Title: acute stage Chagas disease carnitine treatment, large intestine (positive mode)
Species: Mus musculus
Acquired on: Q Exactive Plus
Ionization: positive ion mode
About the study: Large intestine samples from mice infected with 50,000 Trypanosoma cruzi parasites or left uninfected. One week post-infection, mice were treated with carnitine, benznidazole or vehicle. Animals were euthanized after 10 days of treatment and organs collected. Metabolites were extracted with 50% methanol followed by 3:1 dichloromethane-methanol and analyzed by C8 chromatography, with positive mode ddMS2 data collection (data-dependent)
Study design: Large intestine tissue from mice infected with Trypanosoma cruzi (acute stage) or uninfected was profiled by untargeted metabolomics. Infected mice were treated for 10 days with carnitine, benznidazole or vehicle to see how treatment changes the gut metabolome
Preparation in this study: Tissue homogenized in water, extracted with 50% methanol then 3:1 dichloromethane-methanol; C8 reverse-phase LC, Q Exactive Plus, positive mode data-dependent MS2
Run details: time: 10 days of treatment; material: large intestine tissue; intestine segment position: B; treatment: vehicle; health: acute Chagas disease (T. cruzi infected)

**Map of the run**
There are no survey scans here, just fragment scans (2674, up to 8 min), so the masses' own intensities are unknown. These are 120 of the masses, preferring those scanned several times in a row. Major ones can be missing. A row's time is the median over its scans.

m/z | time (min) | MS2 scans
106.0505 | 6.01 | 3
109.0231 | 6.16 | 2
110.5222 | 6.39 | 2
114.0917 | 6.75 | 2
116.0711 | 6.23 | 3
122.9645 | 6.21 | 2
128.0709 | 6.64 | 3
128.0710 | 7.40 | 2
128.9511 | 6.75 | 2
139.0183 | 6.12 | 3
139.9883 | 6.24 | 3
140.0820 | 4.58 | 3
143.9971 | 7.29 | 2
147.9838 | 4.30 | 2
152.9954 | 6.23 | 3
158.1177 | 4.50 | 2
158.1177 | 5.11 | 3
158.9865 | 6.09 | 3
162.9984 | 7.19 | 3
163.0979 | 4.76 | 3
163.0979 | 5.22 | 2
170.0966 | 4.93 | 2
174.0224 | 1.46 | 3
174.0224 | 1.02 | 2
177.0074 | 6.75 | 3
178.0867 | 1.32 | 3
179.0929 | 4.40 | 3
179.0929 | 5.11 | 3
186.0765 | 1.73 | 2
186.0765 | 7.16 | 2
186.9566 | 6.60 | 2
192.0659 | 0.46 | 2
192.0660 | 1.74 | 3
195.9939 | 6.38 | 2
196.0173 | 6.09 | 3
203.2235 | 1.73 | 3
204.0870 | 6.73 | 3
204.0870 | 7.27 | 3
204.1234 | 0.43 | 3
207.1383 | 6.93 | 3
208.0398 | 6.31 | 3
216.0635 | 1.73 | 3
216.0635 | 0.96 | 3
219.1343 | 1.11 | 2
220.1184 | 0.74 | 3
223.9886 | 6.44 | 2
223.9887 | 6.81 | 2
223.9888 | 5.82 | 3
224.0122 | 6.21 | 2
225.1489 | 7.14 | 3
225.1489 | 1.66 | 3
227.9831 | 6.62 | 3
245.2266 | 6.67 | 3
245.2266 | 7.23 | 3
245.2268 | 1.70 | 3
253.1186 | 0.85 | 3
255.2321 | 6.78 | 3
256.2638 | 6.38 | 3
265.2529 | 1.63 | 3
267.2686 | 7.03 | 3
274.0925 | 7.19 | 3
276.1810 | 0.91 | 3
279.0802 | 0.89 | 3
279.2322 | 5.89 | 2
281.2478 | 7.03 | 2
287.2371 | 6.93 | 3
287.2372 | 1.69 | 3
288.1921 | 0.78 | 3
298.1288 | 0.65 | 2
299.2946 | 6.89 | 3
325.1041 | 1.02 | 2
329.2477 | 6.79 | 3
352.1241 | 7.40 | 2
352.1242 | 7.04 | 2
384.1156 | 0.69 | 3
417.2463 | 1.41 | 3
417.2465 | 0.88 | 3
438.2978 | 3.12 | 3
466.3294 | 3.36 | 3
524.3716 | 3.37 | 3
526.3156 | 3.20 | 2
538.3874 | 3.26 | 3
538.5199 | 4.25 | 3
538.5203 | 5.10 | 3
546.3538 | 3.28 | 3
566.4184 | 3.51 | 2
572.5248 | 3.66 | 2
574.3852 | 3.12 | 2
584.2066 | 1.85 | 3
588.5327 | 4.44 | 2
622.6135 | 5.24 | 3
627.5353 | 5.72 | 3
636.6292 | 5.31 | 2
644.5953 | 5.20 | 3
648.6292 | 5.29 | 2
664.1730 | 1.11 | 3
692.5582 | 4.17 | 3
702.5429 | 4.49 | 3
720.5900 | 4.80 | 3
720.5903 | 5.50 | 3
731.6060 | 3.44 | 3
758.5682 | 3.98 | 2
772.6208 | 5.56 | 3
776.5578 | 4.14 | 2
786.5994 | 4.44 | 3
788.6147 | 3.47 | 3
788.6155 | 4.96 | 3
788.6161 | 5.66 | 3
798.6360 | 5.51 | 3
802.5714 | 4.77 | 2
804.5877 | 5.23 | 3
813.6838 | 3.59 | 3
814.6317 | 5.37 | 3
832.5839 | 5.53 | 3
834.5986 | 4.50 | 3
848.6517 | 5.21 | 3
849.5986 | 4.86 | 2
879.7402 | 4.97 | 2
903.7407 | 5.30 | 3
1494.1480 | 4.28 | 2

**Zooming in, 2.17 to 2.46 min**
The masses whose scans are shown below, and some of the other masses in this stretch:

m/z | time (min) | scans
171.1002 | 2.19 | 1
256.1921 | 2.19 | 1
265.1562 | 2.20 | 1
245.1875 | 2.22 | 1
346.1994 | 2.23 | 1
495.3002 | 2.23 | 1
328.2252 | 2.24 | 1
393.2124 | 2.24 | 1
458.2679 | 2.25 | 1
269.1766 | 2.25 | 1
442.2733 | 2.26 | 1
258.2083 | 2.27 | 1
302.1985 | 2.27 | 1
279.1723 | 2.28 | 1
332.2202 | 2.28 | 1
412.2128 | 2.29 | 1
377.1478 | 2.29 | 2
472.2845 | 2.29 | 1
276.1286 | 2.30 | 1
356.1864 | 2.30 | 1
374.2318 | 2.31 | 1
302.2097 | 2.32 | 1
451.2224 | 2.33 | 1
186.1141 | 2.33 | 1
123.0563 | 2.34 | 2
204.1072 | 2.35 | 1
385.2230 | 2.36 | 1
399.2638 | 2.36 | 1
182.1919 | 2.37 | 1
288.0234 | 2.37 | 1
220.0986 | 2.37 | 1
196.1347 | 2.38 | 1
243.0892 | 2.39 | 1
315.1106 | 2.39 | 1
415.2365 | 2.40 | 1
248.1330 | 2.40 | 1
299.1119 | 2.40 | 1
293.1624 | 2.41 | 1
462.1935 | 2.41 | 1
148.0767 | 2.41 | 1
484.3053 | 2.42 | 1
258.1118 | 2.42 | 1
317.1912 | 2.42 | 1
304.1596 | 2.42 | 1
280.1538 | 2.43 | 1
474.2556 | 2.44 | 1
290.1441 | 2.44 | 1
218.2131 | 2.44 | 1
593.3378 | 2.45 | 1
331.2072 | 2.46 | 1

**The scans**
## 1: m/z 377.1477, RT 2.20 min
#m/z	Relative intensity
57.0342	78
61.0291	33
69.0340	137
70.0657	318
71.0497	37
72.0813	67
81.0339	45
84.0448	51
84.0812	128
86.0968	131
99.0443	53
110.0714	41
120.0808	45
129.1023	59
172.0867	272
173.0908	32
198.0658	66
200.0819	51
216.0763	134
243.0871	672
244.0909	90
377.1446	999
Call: Formula C17H20N4O6, ion [M+H]+. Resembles Riboflavin (Cc1cc2nc3c(=O)[nH]c(=O)nc-3n(CC(O)C(O)C(O)CO)c2cc1C) but not peak for peak; possibly an isomer. Belongs to Pteridines and derivatives.
Fragment ions:
  57.0342: C3H5O+
  61.0291: C2H5O2+
  69.0340: C4H5O+
  71.0497: C4H7O+
  81.0339: C5H5O+
  99.0443: C5H7O2+
  172.0867: C10H10N3+
  198.0658: C11H8N3O+
  200.0819: C11H10N3O+
  216.0763: C11H10N3O2+
  377.1446: C17H21N4O6+ (precursor)

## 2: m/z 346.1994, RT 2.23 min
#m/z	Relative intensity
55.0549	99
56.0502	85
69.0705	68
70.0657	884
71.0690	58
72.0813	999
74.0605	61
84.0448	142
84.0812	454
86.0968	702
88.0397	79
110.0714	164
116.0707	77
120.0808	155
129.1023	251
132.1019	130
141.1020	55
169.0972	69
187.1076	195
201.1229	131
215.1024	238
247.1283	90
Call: Best ion formula, uncertain: C15H28N3O6+. Estimated probability 0.69.
Fragment ions:
  55.0549: C4H7+
  56.0502: C3H6N+
  69.0705: C5H9+
  70.0657: C4H8N+
  72.0813: C4H10N+
  74.0605: C3H8NO+
  84.0448: C4H6NO+
  84.0812: C5H10N+
  86.0968: C5H12N+
  88.0397: C3H6NO2+
  110.0714: C5H8N3+
  116.0707: C5H10NO2+
  120.0808: C8H10N+
  129.1023: C6H13N2O+
  132.1019: C6H14NO2+
  141.1020: C7H13N2O+
  169.0972: C8H13N2O2+
  187.1076: C8H15N2O3+
  201.1229: C9H17N2O3+
  215.1024: C9H15N2O4+
  247.1283: C10H19N2O5+ loss of C5H9NO

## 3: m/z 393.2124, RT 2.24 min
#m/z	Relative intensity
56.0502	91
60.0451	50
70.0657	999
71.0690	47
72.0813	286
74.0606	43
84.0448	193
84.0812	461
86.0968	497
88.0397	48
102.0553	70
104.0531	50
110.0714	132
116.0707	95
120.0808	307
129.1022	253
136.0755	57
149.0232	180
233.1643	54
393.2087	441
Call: Best ion formula, uncertain: C19H29N4O5+. A better scan would help confirm this. Estimated probability 0.67.
Fragment ions:
  56.0502: C3H6N+
  60.0451: C2H6NO+
  70.0657: C4H8N+
  72.0813: C4H10N+
  74.0606: C3H8NO+
  84.0448: C4H6NO+
  84.0812: C5H10N+
  86.0968: C5H12N+
  88.0397: C3H6NO2+
  102.0553: C4H8NO2+
  110.0714: C5H8N3+
  116.0707: C5H10NO2+
  120.0808: C8H10N+
  129.1022: C6H13N2O+
  136.0755: C8H10NO+
  149.0232: C8H5O3+
  233.1643: C14H21N2O+

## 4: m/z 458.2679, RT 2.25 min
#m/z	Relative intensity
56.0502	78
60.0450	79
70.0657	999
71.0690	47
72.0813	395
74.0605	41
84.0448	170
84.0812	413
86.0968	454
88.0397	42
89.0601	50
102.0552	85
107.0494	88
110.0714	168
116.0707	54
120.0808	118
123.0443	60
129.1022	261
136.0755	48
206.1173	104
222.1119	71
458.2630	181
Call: Low-mass fragments fit 123.0443 C7H7O2+, 120.0808 C8H10N+, 116.0707 C5H10NO2+, 110.0714 C5H8N3+, 107.0494 C7H7O+, 102.0552 C4H8NO2+, 86.0968 C5H12N+, 84.0812 C5H10N+, 84.0448 C4H6NO+, 72.0813 C4H10N+, 70.0657 C4H8N+, 60.0450 C2H6NO+, 56.0502 C3H6N+. Commonly read as 110.0714 (histidine immonium), 86.0968 (leucine or isoleucine immonium), 84.0812 (lysine or pipecolate immonium), though other structures fit. Candidate ion formulas, none certain: C22H40N3O5S+, score 0.28.

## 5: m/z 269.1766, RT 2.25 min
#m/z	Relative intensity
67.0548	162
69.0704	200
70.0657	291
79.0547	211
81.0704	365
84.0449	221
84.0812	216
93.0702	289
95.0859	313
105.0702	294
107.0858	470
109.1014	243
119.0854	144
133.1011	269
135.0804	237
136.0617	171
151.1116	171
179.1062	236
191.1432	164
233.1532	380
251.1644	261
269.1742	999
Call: Low-mass fragments fit 133.1011 C10H13+, 119.0854 C9H11+, 109.1014 C8H13+, 107.0858 C8H11+, 105.0702 C8H9+, 95.0859 C7H11+, 93.0702 C7H9+, 84.0812 C5H10N+, 81.0704 C6H9+, 79.0547 C6H7+, 70.0657 C4H8N+, 69.0704 C5H9+, 67.0548 C5H7+. Commonly read as 84.0812 (lysine or pipecolate immonium), 70.0657 (proline immonium), though other structures fit.

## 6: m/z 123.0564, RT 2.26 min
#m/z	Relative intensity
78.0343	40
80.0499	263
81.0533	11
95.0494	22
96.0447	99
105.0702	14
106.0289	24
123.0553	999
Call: Mass differences fit HCN to 96.0447, HNCO to 80.0499, CH3NO to 78.0343. Low-mass fragments fit 96.0447 C5H6NO+, 95.0494 C6H7O+, 80.0499 C5H6N+, 78.0343 C5H4N+.

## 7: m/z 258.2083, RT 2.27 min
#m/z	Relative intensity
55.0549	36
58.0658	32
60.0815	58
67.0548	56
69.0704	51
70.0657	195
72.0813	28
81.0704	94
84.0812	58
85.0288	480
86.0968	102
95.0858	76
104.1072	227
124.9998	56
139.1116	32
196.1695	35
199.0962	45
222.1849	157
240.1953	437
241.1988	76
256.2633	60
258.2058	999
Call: Best ion formula, uncertain: C14H28NO3+. Estimated probability 0.80.
Fragment ions:
  55.0549: C4H7+
  58.0658: C3H8N+
  60.0815: C3H10N+
  67.0548: C5H7+
  69.0704: C5H9+
  70.0657: C4H8N+
  72.0813: C4H10N+
  81.0704: C6H9+
  84.0812: C5H10N+
  85.0288: C4H5O2+
  86.0968: C5H12N+
  95.0858: C7H11+
  104.1072: C5H14NO+
  139.1116: C9H15O+
  196.1695: C12H22NO+ loss of C2H6O2
  222.1849: C14H24NO+ loss of 2 H2O
  240.1953: C14H26NO2+ loss of H2O
  258.2058: C14H28NO3+ (precursor)

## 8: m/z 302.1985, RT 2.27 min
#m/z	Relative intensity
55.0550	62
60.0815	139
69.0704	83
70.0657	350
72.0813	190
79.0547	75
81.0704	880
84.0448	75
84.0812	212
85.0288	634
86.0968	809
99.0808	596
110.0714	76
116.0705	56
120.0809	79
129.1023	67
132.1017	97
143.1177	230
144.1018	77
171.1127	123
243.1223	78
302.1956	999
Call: Ion C15H28NO5+, likely [M+H]+ of C15H27NO5; structure open. Estimated probability 0.75.
Chance of each structure for C15H27NO5 [M+H]+:
  CC1CCCC(CC(=O)OC(CC(=O)[O-])C[N+](C)(C)C)O1 (in silico) (12%)
  other (88%)
Fragment ions:
  55.0550: C4H7+
  60.0815: C3H10N+
  69.0704: C5H9+
  70.0657: C4H8N+
  72.0813: C4H10N+
  79.0547: C6H7+
  81.0704: C6H9+
  84.0448: C4H6NO+
  84.0812: C5H10N+
  85.0288: C4H5O2+
  86.0968: C5H12N+
  99.0808: C6H11O+
  116.0705: C5H10NO2+
  120.0809: C8H10N+
  132.1017: C6H14NO2+
  144.1018: C7H14NO2+
  243.1223: C12H19O5+ loss of C3H9N
  302.1956: C15H28NO5+ (precursor)

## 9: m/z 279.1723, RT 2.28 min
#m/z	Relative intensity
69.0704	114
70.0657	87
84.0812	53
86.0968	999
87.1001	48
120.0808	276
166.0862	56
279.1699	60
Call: Tentatively H-Leu-Phe-OH, CC(C)CC(N)C(=O)NC(Cc1ccccc1)C(=O)O or a related isomer (C15H22N2O3, [M+H]+). Estimated probability 0.67. Likely class: Carboxylic acids and derivatives.
Chance of each structure for C15H22N2O3 [M+H]+:
  H-Leu-Phe-OH, CC(C)CC(N)C(=O)NC(Cc1ccccc1)C(=O)O (30%)
  Phenylalanylisoleucine, CCC(C)C(NC(=O)C(N)Cc1ccccc1)C(=O)O (11%)
  H-Ile-Phe, CCC(C)C(N)C(=O)NC(Cc1ccccc1)C(=O)O (8%)
  H-Phe-Leu-OH, CC(C)CC(NC(=O)C(N)Cc1ccccc1)C(=O)O (3%)
  other (48%)
Fragment ions:
  69.0704: C5H9+
  70.0657: C4H8N+
  84.0812: C5H10N+
  86.0968: C5H12N+
  120.0808: C8H10N+
  166.0862: C9H12NO2+
  279.1699: C15H23N2O3+ (precursor)

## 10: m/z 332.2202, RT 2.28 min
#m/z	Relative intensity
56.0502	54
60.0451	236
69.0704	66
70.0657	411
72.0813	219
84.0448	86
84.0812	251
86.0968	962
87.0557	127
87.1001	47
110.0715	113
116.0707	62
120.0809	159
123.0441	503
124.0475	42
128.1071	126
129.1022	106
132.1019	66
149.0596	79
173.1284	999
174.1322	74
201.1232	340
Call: Ion C15H30N3O5+, likely [M+H]+ of C15H29N3O5; structure open. Estimated probability 0.99. Likely class: Carboxylic acids and derivatives.
Chance of each structure for C15H29N3O5 [M+H]+:
  Ser-Ile-Ile, CCC(C)C(NC(=O)C(NC(=O)C(N)CO)C(C)CC)C(=O)O (6%)
  Ser-Leu-Leu, CC(C)CC(NC(=O)C(CC(C)C)NC(=O)C(N)CO)C(=O)O (5%)
  Ser-Leu-Ile, CCC(C)C(NC(=O)C(CC(C)C)NC(=O)C(N)CO)C(=O)O (4%)
  other (85%)
Fragment ions:
  56.0502: C3H6N+
  60.0451: C2H6NO+
  69.0704: C5H9+
  70.0657: C4H8N+
  72.0813: C4H10N+
  84.0448: C4H6NO+
  84.0812: C5H10N+
  86.0968: C5H12N+
  87.0557: C3H7N2O+
  110.0715: C5H8N3+
  116.0707: C5H10NO2+
  120.0809: C8H10N+
  123.0441: C7H7O2+
  128.1071: C7H14NO+
  129.1022: C6H13N2O+
  132.1019: C6H14NO2+
  149.0596: C9H9O2+
  173.1284: C8H17N2O2+
  201.1232: C9H17N2O3+

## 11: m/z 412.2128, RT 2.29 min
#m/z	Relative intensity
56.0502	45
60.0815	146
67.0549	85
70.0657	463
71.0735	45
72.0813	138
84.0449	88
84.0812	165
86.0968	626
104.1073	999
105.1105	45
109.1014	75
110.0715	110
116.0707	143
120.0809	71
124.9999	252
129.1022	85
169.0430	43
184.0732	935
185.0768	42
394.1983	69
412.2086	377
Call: Low-mass fragments fit 120.0809 C8H10N+, 116.0707 C5H10NO2+, 110.0715 C5H8N3+, 109.1014 C8H13+, 104.1073 C5H14NO+, 86.0968 C5H12N+, 84.0812 C5H10N+, 84.0449 C4H6NO+, 72.0813 C4H10N+, 70.0657 C4H8N+, 67.0549 C5H7+, 60.0815 C3H10N+. Commonly read as 104.1073 (choline), 84.0812 (lysine or pipecolate immonium), 70.0657 (proline immonium), though other structures fit.

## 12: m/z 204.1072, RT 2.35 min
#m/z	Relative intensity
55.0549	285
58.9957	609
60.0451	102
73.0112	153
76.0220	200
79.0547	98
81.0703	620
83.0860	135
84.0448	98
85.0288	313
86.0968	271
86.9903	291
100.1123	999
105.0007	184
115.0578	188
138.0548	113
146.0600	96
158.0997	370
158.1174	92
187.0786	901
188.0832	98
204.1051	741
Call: Low-mass fragments fit 100.1123 C6H14N+, 86.0968 C5H12N+, 85.0288 C4H5O2+, 84.0448 C4H6NO+, 83.0860 C6H11+, 81.0703 C6H9+, 60.0451 C2H6NO+, 55.0549 C4H7+. Commonly read as 86.0968 (leucine or isoleucine immonium), though other structures fit.

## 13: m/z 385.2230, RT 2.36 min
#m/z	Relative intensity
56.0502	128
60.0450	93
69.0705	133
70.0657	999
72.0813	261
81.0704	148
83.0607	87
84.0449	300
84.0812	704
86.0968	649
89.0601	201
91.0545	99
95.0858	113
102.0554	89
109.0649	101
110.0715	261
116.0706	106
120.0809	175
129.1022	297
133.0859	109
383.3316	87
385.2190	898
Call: Low-mass fragments fit 120.0809 C8H10N+, 116.0706 C5H10NO2+, 110.0715 C5H8N3+, 102.0554 C4H8NO2+, 95.0858 C7H11+, 91.0545 C7H7+, 89.0601 C4H9O2+, 86.0968 C5H12N+, 84.0812 C5H10N+, 84.0449 C4H6NO+, 83.0607 C4H7N2+, 81.0704 C6H9+, 72.0813 C4H10N+, 70.0657 C4H8N+, 69.0705 C5H9+, 60.0450 C2H6NO+, 56.0502 C3H6N+. Commonly read as 120.0809 (phenylalanine immonium), 110.0715 (histidine immonium), 89.0601 (polyethylene glycol unit), though other structures fit.

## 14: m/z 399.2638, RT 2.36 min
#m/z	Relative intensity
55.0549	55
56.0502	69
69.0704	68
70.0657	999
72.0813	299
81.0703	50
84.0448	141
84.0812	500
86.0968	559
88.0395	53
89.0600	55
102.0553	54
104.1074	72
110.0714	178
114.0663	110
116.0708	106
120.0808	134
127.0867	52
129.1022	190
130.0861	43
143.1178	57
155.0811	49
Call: Candidate ion formulas, none certain: C24H35N2O3+, score 0.64. The first would be C24H34N2O3 as [M+H]+. Assuming C24H35N2O3+: assigned ions: 155.0811 C7H11N2O2+, 143.1178 C7H15N2O+, 130.0861 C6H12NO2+, 129.1022 C6H13N2O+, 127.0867 C6H11N2O+, 120.0808 C8H10N+, 116.0708 C5H10NO2+, 104.1074 C5H14NO+, 102.0553 C4H8NO2+, 88.0395 C3H6NO2+, 86.0968 C5H12N+, 84.0812 C5H10N+, 84.0448 C4H6NO+, 81.0703 C6H9+, 72.0813 C4H10N+, 70.0657 C4H8N+, 69.0704 C5H9+, 56.0502 C3H6N+, 55.0549 C4H7+.

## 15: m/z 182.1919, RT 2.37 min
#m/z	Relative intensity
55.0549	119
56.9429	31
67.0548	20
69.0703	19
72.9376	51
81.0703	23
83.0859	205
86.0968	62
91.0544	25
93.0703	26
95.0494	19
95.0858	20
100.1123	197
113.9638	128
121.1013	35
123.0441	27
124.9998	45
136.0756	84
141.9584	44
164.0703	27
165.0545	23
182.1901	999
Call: Best ion formula, uncertain: C12H24N+. Estimated probability 0.90.
Fragment ions:
  55.0549: C4H7+
  67.0548: C5H7+
  69.0703: C5H9+
  81.0703: C6H9+
  83.0859: C6H11+ loss of C6H13N
  86.0968: C5H12N+ loss of C7H12
  93.0703: C7H9+
  95.0858: C7H11+ loss of C5H13N
  100.1123: C6H14N+ loss of C6H10
  182.1901: C12H24N+ (precursor)

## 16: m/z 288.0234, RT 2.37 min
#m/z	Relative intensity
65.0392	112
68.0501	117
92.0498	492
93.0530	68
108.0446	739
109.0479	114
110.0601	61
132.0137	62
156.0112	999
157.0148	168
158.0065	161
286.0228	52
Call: Low-mass fragments fit 108.0446 C6H6NO+, 68.0501 C4H6N+, 65.0392 C5H5+.

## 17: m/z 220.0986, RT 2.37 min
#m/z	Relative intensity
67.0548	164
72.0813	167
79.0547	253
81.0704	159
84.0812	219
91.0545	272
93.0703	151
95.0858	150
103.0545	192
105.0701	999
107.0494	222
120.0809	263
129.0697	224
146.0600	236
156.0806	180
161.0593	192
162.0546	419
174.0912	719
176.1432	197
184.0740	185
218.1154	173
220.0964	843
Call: Best ion formula, uncertain: C12H14NO3+. Estimated probability 0.84.
Fragment ions:
  67.0548: C5H7+
  72.0813: C4H10N+
  79.0547: C6H7+
  81.0704: C6H9+
  84.0812: C5H10N+
  91.0545: C7H7+
  93.0703: C7H9+
  95.0858: C7H11+
  103.0545: C8H7+
  105.0701: C8H9+
  107.0494: C7H7O+
  120.0809: C8H10N+
  129.0697: C10H9+ loss of C2H5NO3
  146.0600: C9H8NO+ loss of C3H6O2
  156.0806: C11H10N+ loss of CH2O2 + H2O
  161.0593: C10H9O2+ loss of C2H5NO
  162.0546: C9H8NO2+ loss of C3H6O
  174.0912: C11H12NO+ loss of CH2O2
  220.0964: C12H14NO3+ (precursor)

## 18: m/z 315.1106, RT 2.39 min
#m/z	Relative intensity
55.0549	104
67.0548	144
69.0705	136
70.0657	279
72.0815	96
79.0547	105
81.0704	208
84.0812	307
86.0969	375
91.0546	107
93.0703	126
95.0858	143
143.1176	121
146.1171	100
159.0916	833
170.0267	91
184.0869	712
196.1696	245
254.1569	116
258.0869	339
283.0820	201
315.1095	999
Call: Low-mass fragments fit 159.0916 C10H11N2+, 95.0858 C7H11+, 93.0703 C7H9+, 91.0546 C7H7+, 86.0969 C5H12N+, 84.0812 C5H10N+, 81.0704 C6H9+, 79.0547 C6H7+, 72.0815 C4H10N+, 70.0657 C4H8N+, 69.0705 C5H9+, 67.0548 C5H7+, 55.0549 C4H7+. Commonly read as 159.0916 (tryptophan immonium), 86.0969 (leucine or isoleucine immonium), 84.0812 (lysine or pipecolate immonium), though other structures fit.

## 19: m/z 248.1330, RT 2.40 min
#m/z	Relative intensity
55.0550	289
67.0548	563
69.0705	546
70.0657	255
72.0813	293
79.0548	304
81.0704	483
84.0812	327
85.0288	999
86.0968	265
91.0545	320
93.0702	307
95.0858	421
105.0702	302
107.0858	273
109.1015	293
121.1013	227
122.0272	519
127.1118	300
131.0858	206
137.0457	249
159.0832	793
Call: Low-mass fragments fit 109.1015 C8H13+, 95.0858 C7H11+, 86.0968 C5H12N+, 85.0288 C4H5O2+, 84.0812 C5H10N+, 81.0704 C6H9+, 72.0813 C4H10N+, 70.0657 C4H8N+, 69.0705 C5H9+, 67.0548 C5H7+, 55.0550 C4H7+. Commonly read as 86.0968 (leucine or isoleucine immonium), 84.0812 (lysine or pipecolate immonium), 70.0657 (proline immonium), though other structures fit.

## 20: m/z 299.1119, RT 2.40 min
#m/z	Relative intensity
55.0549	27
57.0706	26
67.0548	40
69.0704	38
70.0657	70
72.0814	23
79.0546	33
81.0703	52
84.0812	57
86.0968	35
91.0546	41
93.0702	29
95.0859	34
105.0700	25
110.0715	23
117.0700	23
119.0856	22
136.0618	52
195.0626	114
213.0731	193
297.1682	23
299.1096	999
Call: Low-mass fragments fit 119.0856 C9H11+, 117.0700 C9H9+, 110.0715 C5H8N3+, 105.0700 C8H9+, 95.0859 C7H11+, 93.0702 C7H9+, 91.0546 C7H7+, 86.0968 C5H12N+, 84.0812 C5H10N+, 81.0703 C6H9+, 79.0546 C6H7+, 72.0814 C4H10N+, 70.0657 C4H8N+, 69.0704 C5H9+, 67.0548 C5H7+, 57.0706 C4H9+, 55.0549 C4H7+. Commonly read as 91.0546 (benzyl or tropylium), 86.0968 (leucine or isoleucine immonium), 84.0812 (lysine or pipecolate immonium), though other structures fit.

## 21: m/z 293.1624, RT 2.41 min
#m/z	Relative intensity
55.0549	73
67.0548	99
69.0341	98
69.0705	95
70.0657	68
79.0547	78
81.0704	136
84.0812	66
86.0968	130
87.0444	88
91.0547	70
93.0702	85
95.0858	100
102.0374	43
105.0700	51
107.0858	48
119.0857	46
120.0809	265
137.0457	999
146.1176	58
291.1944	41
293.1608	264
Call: Low-mass fragments fit 120.0809 C8H10N+, 105.0700 C8H9+, 95.0858 C7H11+, 93.0702 C7H9+, 91.0547 C7H7+, 87.0444 C4H7O2+, 86.0968 C5H12N+, 84.0812 C5H10N+, 81.0704 C6H9+, 79.0547 C6H7+, 70.0657 C4H8N+, 69.0705 C5H9+, 69.0341 C4H5O+, 67.0548 C5H7+, 55.0549 C4H7+. Commonly read as 120.0809 (phenylalanine immonium), though other structures fit.

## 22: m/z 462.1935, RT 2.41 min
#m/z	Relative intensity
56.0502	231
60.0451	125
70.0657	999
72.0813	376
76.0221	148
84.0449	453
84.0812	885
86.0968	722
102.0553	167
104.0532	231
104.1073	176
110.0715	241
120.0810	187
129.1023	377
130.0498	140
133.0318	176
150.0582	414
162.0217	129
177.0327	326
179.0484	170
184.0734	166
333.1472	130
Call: Best ion formula, uncertain: C19H32N3O8S+. A better scan would help confirm this. Estimated probability 0.80.
Fragment ions:
  56.0502: C3H6N+
  60.0451: C2H6NO+
  70.0657: C4H8N+
  72.0813: C4H10N+
  76.0221: C2H6NS+
  84.0449: C4H6NO+
  84.0812: C5H10N+
  86.0968: C5H12N+
  102.0553: C4H8NO2+
  104.0532: C4H10NS+
  104.1073: C5H14NO+
  110.0715: C5H8N3+
  120.0810: C8H10N+
  129.1023: C6H13N2O+
  130.0498: C5H8NO3+
  133.0318: C5H9O2S+
  150.0582: C5H12NO2S+
  162.0217: C5H8NO3S+
  177.0327: C5H9N2O3S+
  179.0484: C5H11N2O3S+
  333.1472: C14H25N2O5S+

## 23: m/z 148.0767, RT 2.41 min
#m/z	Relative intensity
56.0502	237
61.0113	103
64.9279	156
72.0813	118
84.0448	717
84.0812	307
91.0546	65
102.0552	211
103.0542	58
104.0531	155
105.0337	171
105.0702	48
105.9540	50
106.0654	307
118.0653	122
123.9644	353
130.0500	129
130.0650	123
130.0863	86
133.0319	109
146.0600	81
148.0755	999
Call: Ion C9H10NO+, likely [M+H]+ of C9H9NO; structure open.

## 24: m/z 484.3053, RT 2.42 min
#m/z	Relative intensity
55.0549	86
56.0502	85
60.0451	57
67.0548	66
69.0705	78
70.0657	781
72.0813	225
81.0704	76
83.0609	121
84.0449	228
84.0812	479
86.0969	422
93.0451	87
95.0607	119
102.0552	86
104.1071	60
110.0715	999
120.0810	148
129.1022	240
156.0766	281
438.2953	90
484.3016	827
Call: Low-mass fragments fit 156.0766 C6H10N3O2+, 120.0810 C8H10N+, 110.0715 C5H8N3+, 104.1071 C5H14NO+, 102.0552 C4H8NO2+, 95.0607 C5H7N2+, 93.0451 C5H5N2+, 86.0969 C5H12N+, 84.0812 C5H10N+, 84.0449 C4H6NO+, 83.0609 C4H7N2+, 81.0704 C6H9+, 72.0813 C4H10N+, 70.0657 C4H8N+, 69.0705 C5H9+, 67.0548 C5H7+, 60.0451 C2H6NO+, 56.0502 C3H6N+, 55.0549 C4H7+. Commonly read as 110.0715 (histidine immonium), 84.0812 (lysine or pipecolate immonium), 84.0449 (glutamate or glutamine fragment), though other structures fit.

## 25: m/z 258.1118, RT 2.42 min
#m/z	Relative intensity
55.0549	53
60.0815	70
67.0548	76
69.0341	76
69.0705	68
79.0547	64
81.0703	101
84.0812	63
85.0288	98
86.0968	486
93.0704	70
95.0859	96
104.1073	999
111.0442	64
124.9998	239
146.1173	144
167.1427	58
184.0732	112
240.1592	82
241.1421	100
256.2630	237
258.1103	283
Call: Low-mass fragments fit 104.1073 C5H14NO+, 95.0859 C7H11+, 93.0704 C7H9+, 86.0968 C5H12N+, 85.0288 C4H5O2+, 84.0812 C5H10N+, 81.0703 C6H9+, 79.0547 C6H7+, 69.0705 C5H9+, 69.0341 C4H5O+, 67.0548 C5H7+, 60.0815 C3H10N+, 55.0549 C4H7+. Commonly read as 104.1073 (choline), though other structures fit. Candidate ion formulas, none certain: C15H16NO3+, score 0.23. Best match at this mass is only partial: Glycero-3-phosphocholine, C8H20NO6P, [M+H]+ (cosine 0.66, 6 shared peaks).

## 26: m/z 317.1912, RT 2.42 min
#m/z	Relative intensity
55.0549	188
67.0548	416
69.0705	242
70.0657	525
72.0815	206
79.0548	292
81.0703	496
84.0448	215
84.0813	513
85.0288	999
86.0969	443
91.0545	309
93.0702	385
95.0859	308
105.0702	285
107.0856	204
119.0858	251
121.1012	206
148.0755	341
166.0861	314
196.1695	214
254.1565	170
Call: Best ion formula, uncertain: C15H29N2O3S+. A better scan would help confirm this. Estimated probability 0.79.
Fragment ions:
  55.0549: C4H7+
  67.0548: C5H7+
  69.0705: C5H9+
  70.0657: C4H8N+
  72.0815: C4H10N+
  79.0548: C6H7+
  81.0703: C6H9+
  84.0448: C4H6NO+
  84.0813: C5H10N+
  85.0288: C4H5O2+
  86.0969: C5H12N+
  91.0545: C7H7+
  93.0702: C7H9+
  95.0859: C7H11+
  105.0702: C8H9+
  107.0856: C8H11+
  119.0858: C9H11+
  121.1012: C9H13+
  148.0755: C9H10NO+
  166.0861: C9H12NO2+
  196.1695: C12H22NO+

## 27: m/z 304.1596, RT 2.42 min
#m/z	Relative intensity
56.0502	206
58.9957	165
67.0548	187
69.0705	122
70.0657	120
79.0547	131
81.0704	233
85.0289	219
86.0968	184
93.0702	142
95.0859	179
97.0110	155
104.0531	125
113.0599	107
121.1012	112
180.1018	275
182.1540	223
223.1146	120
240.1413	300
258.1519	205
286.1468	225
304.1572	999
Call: Low-mass fragments fit 121.1012 C9H13+, 113.0599 C6H9O2+, 95.0859 C7H11+, 93.0702 C7H9+, 86.0968 C5H12N+, 85.0289 C4H5O2+, 81.0704 C6H9+, 79.0547 C6H7+, 70.0657 C4H8N+, 69.0705 C5H9+, 67.0548 C5H7+, 56.0502 C3H6N+. Commonly read as 86.0968 (leucine or isoleucine immonium), 70.0657 (proline immonium), though other structures fit.

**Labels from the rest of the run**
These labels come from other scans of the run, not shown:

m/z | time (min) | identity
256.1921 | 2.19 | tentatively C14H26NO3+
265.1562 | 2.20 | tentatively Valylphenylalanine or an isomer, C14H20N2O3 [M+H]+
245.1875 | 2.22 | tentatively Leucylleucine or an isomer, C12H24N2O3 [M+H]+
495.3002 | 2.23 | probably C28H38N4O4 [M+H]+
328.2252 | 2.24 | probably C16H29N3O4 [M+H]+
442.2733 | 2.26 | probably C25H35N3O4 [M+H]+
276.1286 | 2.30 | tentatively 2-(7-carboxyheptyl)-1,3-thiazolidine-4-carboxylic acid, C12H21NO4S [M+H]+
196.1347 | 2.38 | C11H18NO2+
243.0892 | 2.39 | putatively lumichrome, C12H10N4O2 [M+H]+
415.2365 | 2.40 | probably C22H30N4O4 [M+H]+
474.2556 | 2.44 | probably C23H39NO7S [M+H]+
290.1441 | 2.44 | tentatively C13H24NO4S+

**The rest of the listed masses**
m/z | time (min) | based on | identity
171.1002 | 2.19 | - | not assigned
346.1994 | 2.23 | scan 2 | tentatively C15H28N3O6+
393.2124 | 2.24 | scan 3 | tentatively C19H29N4O5+
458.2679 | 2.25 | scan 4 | not assigned
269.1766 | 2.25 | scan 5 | not assigned
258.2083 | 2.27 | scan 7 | tentatively C14H28NO3+
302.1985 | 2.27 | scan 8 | probably C15H27NO5 [M+H]+
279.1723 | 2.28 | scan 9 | tentatively H-Leu-Phe-OH or an isomer, C15H22N2O3 [M+H]+
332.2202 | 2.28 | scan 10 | probably C15H29N3O5 [M+H]+
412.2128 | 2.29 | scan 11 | not assigned
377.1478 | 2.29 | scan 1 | tentatively Riboflavin or an isomer, C17H20N4O6 [M+H]+
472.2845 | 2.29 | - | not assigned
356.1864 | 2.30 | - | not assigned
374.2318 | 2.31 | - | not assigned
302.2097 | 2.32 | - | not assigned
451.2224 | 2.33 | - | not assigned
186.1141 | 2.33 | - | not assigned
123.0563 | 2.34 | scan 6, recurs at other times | not assigned (perhaps background, or a peak's tail)
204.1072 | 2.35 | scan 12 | not assigned
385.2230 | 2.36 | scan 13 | not assigned
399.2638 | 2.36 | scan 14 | not assigned
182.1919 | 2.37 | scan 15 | tentatively C12H24N+
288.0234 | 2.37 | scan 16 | not assigned
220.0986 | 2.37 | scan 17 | tentatively C12H14NO3+
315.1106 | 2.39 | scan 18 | not assigned
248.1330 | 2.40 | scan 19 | not assigned
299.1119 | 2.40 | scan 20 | not assigned
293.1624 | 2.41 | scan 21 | not assigned
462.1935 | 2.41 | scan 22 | tentatively C19H32N3O8S+
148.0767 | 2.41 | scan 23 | probably C9H9NO [M+H]+
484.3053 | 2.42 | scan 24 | not assigned
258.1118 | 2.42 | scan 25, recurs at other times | not assigned (perhaps background, or a peak's tail)
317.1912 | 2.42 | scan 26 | tentatively C15H29N2O3S+
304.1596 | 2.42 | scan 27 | not assigned
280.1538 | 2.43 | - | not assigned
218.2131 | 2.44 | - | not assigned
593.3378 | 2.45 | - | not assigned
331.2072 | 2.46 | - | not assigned